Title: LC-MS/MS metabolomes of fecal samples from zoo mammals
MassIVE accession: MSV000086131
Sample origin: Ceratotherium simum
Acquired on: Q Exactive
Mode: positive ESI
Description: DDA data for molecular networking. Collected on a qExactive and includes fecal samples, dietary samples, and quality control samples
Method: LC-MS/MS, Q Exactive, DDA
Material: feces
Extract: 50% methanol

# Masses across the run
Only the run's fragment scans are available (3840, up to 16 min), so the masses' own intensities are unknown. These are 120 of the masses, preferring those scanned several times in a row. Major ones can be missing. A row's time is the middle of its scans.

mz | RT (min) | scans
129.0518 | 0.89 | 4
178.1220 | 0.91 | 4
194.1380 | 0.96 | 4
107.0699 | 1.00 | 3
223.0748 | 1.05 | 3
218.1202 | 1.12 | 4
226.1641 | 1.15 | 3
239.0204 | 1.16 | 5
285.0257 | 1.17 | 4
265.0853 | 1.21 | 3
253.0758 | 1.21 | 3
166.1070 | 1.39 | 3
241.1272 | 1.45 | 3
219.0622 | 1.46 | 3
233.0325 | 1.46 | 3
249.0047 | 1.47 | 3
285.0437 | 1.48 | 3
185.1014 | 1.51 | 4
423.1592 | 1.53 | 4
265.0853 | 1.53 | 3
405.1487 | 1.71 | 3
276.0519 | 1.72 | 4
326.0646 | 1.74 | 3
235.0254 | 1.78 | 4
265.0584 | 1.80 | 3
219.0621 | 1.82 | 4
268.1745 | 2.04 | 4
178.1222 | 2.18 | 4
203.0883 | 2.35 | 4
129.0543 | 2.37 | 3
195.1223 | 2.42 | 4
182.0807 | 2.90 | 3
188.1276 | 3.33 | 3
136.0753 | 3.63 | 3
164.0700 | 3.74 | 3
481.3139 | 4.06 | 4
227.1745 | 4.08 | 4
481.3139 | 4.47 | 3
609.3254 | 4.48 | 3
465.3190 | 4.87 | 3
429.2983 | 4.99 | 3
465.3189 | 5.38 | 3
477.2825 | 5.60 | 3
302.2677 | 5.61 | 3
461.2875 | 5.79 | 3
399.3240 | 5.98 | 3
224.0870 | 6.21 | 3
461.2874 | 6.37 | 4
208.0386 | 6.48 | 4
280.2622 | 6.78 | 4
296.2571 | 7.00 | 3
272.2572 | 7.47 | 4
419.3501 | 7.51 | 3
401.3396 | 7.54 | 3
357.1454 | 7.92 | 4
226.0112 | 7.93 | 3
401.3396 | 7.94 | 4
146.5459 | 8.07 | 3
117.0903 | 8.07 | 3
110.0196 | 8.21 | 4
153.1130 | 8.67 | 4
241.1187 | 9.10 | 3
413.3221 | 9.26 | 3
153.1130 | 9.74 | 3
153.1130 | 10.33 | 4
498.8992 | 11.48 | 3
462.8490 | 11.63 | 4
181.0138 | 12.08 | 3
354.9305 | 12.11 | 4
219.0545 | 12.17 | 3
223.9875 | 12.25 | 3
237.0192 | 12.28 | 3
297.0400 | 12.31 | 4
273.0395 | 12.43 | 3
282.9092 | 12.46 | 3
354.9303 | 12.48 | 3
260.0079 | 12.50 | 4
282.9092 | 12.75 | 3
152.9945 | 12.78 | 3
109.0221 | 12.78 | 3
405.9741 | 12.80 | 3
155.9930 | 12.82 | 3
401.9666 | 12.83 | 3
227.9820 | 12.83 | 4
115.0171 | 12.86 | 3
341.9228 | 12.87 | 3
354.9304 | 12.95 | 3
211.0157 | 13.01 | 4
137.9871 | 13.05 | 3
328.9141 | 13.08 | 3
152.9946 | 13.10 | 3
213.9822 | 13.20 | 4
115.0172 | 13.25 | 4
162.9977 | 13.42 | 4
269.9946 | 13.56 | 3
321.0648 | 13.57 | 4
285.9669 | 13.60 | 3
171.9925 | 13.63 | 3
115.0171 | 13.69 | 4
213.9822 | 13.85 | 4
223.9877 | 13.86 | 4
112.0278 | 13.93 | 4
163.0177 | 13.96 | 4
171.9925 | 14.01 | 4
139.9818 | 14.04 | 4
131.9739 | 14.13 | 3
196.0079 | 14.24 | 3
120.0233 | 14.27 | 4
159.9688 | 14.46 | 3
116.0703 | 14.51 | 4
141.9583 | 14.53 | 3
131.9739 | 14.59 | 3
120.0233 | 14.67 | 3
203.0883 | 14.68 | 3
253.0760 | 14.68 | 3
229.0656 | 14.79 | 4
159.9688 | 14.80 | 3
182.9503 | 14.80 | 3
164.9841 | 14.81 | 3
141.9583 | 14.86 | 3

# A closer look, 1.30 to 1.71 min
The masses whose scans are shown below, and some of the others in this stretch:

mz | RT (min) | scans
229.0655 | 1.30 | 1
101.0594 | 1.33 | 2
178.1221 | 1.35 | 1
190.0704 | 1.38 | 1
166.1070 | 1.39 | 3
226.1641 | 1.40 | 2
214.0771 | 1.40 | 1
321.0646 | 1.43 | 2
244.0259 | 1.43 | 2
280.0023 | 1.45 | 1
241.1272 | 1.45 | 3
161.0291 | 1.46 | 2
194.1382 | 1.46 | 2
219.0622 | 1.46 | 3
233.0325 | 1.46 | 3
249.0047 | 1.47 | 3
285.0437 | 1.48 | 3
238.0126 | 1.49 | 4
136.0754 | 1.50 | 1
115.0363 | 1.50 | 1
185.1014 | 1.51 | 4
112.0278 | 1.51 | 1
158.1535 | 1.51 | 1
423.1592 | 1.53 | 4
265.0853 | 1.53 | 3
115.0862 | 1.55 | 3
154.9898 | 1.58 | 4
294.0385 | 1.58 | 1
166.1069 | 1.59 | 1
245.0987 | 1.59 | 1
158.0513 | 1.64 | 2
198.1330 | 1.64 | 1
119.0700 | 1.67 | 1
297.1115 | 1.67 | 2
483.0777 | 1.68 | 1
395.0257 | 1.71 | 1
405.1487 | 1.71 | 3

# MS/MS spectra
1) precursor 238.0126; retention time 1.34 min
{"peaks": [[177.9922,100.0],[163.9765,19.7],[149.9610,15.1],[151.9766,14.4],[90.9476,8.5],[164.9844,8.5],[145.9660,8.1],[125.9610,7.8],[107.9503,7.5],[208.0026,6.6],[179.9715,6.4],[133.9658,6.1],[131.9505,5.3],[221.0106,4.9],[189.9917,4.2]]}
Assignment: Reads as inorganic or metal-containing ion.

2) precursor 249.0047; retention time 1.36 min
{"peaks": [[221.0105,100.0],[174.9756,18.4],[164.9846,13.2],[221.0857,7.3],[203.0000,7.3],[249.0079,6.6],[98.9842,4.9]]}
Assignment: Mass differences fit CO to 221.0105. Tentative formulas, best first: C8H9O7S+ 0.14.

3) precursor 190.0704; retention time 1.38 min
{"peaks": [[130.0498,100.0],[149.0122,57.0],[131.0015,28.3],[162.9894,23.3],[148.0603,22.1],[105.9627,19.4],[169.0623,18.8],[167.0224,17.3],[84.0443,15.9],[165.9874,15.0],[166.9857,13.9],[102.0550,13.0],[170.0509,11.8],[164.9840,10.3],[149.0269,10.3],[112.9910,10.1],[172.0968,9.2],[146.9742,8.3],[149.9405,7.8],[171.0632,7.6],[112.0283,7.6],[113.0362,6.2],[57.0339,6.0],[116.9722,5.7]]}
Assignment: [M+H]+ of C7H11NO5; a weak lead is N-acetyl-dl-glutamic acid, CC(=O)NC(CCC(=O)O)C(=O)O or something close to it. Some main peaks are unassigned, so the spectrum may be mixed.

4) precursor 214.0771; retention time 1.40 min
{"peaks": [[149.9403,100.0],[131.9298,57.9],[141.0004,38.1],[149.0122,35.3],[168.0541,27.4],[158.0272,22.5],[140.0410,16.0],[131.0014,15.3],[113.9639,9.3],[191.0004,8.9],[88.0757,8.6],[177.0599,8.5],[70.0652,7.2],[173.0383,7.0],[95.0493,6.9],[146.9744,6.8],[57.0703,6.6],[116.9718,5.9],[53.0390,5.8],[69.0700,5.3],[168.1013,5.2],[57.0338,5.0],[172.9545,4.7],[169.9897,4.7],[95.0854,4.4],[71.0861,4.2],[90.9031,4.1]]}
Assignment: Unassigned.

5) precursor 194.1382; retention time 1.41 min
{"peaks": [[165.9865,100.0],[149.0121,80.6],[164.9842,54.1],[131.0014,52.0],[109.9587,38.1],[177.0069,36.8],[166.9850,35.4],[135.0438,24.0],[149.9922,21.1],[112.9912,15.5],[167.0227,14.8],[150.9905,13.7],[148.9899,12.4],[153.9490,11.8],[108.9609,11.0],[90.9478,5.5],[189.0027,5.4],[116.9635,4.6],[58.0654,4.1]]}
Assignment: Tentative composition C8H20NO4+. This ion alone may not settle the call. Some main peaks are unassigned, so the spectrum may be mixed.

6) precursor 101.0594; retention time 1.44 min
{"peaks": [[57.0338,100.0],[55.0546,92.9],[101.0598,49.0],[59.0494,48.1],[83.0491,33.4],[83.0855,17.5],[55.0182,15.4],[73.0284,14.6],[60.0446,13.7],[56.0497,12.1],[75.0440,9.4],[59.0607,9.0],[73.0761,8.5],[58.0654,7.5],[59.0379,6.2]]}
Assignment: Ion C5H9O2+, likely [M+H]+ of C5H8O2; structure open.
Annotated peaks:
  m/z 55.0182 C3H3O+ (loss of C2H6O)
  m/z 55.0546 C4H7+ (loss of CH2O2)
  m/z 57.0338 C3H5O+ (loss of C2H4O)
  m/z 59.0494 C3H7O+ (loss of C2H2O)
  m/z 73.0284 C3H5O2+ (loss of C2H4)
  m/z 75.0440 C3H7O2+ (loss of C2H2)
  m/z 83.0491 C5H7O+ (loss of H2O)
  m/z 101.0598 precursor
Ranked candidates:
  3-Hydroxy-2-methyl-[S-(R,R)]-butanoic acid, CC(O)C(C)C(=O)O as [M+H-H2O]+: 0.07
  5-valerolactone, O=C1CCCCO1 as [M+H]+: 0.05
  CCC(=O)C(C)=O as [M+H]+: 0.04
  Coffee furanone, CC1OCCC1=O as [M+H]+: 0.03
  none of these: 0.81

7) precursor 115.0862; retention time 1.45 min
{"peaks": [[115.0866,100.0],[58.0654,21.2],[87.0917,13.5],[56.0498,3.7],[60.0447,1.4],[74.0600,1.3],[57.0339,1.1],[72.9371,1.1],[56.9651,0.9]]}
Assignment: [M+H]+ of C5H10N2O; best candidate, uncertain: 1,3-Dimethyl-2-imidazolidinone, CN1CCN(C)C1=O.
Annotated peaks:
  m/z 56.0498 C3H6N+ (loss of C2H5NO)
  m/z 57.0339 C3H5O+ (loss of C2H6N2)
  m/z 58.0654 C3H8N+ (loss of C2H3NO)
  m/z 60.0447 C2H6NO+ (loss of C3H5N)
  m/z 74.0600 C3H8NO+ (loss of C2H3N)
  m/z 87.0917 C4H11N2+ (loss of CO)
  m/z 115.0866 precursor
Ranked candidates for C5H10N2O [M+H]+:
  1,3-Dimethyl-2-imidazolidinone, CN1CCN(C)C1=O: 0.67
  1-methylpiperazin-2-one, CN1CCNCC1=O: 0.07
  none of these: 0.26

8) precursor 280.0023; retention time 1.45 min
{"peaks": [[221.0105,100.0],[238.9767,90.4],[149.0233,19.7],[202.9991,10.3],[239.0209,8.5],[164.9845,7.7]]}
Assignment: Tentative formulas, best first: C11H8ClN3O2P+ 0.13.

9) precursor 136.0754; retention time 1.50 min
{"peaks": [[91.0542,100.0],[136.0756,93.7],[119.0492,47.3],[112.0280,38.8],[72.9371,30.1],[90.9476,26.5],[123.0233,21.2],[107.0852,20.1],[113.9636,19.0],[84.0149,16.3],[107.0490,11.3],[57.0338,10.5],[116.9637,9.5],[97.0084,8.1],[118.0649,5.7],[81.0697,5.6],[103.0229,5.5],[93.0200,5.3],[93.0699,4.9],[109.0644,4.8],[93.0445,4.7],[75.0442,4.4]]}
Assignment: Ion formula C8H10NO+; adduct and structure open.

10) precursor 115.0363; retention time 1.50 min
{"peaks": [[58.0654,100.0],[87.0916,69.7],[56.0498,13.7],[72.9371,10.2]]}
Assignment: Unknown.

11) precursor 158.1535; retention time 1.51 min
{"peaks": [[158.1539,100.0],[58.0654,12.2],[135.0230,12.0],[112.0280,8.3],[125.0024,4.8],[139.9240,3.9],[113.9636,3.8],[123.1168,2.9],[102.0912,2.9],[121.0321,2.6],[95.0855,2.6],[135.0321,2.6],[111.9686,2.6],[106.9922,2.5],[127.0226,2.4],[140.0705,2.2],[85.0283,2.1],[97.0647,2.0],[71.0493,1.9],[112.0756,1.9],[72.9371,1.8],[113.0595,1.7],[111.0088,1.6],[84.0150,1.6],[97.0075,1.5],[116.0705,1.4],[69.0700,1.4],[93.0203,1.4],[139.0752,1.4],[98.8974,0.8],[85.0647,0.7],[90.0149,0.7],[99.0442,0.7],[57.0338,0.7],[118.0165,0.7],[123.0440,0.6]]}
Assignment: Tentative composition C9H20NO+. A better scan would help confirm this.

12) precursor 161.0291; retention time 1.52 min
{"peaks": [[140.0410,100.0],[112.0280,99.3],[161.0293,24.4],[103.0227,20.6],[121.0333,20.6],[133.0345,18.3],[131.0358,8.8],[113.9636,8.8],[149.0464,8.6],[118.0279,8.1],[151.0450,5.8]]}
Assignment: Reads as magnesium adduct ion (MgC5H8NO2Na+).

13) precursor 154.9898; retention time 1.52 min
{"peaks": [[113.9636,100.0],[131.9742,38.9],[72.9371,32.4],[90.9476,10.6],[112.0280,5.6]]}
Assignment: Reads as inorganic or metal-containing ion.

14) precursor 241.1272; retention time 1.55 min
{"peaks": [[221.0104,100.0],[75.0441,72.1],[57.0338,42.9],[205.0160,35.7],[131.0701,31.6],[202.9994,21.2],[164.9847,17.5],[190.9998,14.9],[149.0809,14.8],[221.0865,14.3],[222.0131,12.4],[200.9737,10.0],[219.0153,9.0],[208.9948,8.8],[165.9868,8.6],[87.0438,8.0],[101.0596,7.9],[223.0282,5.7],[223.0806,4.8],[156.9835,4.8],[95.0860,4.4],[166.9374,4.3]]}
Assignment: Ion C9H21O7+, likely [M+H]+ of C9H20O7; structure open. Some main peaks are unassigned, so the spectrum may be mixed.

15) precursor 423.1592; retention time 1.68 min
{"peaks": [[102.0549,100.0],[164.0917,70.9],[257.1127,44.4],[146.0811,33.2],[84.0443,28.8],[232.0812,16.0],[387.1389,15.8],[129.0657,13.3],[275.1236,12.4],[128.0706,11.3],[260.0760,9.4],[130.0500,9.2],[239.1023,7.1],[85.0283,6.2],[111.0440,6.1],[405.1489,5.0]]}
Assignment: Ion C16H27N2O11+, likely [M+H]+ of C16H26N2O11; structure open.
Annotated peaks:
  m/z 84.0443 C4H6NO+
  m/z 85.0283 C4H5O2+
  m/z 102.0549 C4H8NO2+
  m/z 111.0440 C6H7O2+
  m/z 128.0706 C6H10NO2+
  m/z 129.0657 C5H9N2O2+
  m/z 130.0500 C5H8NO3+
  m/z 146.0811 C6H12NO3+
  m/z 164.0917 C6H14NO4+
  m/z 232.0812 C9H14NO6+ (loss of C7H13NO5)
  m/z 239.1023 C11H15N2O4+ (loss of C5H12O7)
  m/z 257.1127 C11H17N2O5+ (loss of C5H10O6)
  m/z 260.0760 C10H14NO7+ (loss of C6H13NO4)
  m/z 275.1236 C11H19N2O6+ (loss of C5H8O5)
  m/z 387.1389 C16H23N2O9+ (loss of 2 H2O)
  m/z 405.1489 C16H25N2O10+ (loss of H2O)

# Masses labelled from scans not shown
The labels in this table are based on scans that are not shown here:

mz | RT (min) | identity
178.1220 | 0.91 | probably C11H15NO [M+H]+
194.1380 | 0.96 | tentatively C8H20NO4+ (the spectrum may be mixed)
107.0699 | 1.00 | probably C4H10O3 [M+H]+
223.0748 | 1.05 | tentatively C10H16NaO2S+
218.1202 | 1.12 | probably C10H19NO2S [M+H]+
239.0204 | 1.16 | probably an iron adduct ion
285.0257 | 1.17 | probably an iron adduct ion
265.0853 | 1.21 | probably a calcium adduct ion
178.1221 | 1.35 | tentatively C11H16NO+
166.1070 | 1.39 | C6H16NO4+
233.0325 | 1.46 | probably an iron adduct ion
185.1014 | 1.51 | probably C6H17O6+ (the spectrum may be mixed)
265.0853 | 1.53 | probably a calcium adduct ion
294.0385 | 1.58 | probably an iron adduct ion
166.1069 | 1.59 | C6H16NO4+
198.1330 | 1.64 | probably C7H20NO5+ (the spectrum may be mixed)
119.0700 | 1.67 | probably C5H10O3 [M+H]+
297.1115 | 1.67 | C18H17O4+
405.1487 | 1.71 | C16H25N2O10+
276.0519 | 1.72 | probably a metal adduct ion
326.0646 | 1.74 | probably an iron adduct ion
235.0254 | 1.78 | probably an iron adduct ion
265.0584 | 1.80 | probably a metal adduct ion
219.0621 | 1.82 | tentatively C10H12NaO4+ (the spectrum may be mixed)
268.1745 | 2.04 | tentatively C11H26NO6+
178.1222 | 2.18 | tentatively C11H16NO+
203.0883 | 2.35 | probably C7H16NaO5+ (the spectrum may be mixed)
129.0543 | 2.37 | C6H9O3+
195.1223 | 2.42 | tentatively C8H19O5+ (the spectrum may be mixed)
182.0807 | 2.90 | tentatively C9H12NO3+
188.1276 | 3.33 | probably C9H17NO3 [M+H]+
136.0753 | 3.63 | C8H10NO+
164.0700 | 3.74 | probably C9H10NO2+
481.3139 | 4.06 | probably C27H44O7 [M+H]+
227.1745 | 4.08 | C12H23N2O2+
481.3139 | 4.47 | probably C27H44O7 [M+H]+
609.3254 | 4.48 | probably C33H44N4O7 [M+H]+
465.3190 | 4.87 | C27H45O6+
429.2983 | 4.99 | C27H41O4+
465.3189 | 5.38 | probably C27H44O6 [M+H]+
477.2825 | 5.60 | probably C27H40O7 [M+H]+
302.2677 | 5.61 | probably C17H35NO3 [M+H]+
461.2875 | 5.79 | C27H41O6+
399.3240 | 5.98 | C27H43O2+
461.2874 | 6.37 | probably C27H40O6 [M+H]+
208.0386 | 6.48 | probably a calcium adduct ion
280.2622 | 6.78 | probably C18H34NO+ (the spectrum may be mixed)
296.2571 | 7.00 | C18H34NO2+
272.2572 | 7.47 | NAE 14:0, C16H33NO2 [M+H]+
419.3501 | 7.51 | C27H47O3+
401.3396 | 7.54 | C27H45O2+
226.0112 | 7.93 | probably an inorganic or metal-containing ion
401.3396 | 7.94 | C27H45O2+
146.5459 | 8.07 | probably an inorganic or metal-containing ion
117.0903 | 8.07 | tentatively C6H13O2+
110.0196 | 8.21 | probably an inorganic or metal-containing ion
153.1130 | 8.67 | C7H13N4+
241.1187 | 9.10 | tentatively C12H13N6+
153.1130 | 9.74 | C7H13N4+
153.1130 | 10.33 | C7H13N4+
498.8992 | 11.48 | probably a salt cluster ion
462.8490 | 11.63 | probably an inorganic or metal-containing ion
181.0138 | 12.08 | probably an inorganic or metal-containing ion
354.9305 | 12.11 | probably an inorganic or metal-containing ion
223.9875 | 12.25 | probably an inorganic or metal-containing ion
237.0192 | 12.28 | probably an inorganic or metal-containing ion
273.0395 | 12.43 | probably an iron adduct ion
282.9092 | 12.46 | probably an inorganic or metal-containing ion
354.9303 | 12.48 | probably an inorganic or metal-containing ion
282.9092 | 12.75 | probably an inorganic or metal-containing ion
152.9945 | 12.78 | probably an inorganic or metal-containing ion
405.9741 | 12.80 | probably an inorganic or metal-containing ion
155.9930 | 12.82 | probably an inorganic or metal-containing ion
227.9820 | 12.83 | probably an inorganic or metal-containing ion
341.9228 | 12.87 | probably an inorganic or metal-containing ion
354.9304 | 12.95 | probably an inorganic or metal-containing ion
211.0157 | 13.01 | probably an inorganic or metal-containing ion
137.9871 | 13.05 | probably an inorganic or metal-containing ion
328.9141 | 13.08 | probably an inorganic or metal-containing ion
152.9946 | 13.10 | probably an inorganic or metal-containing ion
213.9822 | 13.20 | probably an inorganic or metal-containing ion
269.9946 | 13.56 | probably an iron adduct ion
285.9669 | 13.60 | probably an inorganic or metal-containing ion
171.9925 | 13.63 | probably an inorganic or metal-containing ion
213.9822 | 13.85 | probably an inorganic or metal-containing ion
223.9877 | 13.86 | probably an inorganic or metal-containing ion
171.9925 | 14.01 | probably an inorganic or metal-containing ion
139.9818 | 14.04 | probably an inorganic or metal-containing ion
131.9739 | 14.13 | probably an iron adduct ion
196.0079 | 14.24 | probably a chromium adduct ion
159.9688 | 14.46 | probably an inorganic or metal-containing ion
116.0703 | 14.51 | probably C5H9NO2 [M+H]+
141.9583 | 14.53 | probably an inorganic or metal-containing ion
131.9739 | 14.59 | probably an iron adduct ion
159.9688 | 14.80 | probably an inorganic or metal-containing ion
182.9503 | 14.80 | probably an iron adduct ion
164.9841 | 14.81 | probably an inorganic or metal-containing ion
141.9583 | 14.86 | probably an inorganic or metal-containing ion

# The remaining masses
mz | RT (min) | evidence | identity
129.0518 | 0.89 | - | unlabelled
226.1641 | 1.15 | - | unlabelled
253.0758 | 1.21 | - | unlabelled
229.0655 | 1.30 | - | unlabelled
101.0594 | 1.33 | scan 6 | probably C5H8O2 [M+H]+
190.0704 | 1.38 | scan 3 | tentatively N-acetyl-dl-glutamic acid or an isomer, C7H11NO5 [M+H]+ (the spectrum may be mixed)
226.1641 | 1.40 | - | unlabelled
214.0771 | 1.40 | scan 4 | unlabelled
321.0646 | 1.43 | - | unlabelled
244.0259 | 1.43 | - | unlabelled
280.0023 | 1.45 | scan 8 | unlabelled
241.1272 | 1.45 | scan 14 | probably C9H20O7 [M+H]+ (the spectrum may be mixed)
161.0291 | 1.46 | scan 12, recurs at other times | probably a magnesium adduct ion (perhaps background, or a peak's tail)
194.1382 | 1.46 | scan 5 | tentatively C8H20NO4+ (the spectrum may be mixed)
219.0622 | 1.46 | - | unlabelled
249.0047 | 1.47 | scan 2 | unlabelled
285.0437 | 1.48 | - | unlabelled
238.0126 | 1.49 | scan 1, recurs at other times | probably an inorganic or metal-containing ion (perhaps background, or a peak's tail)
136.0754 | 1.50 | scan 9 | probably C8H10NO+
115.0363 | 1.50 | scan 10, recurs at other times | unlabelled (perhaps background, or a peak's tail)
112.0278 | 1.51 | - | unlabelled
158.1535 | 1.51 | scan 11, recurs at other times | tentatively C9H20NO+ (perhaps background, or a peak's tail)
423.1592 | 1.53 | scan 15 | probably C16H26N2O11 [M+H]+
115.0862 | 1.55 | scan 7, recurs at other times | tentatively 1,3-Dimethyl-2-imidazolidinone, C5H10N2O [M+H]+ (perhaps background, or a peak's tail)
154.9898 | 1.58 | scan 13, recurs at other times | probably an inorganic or metal-containing ion (perhaps background, or a peak's tail)
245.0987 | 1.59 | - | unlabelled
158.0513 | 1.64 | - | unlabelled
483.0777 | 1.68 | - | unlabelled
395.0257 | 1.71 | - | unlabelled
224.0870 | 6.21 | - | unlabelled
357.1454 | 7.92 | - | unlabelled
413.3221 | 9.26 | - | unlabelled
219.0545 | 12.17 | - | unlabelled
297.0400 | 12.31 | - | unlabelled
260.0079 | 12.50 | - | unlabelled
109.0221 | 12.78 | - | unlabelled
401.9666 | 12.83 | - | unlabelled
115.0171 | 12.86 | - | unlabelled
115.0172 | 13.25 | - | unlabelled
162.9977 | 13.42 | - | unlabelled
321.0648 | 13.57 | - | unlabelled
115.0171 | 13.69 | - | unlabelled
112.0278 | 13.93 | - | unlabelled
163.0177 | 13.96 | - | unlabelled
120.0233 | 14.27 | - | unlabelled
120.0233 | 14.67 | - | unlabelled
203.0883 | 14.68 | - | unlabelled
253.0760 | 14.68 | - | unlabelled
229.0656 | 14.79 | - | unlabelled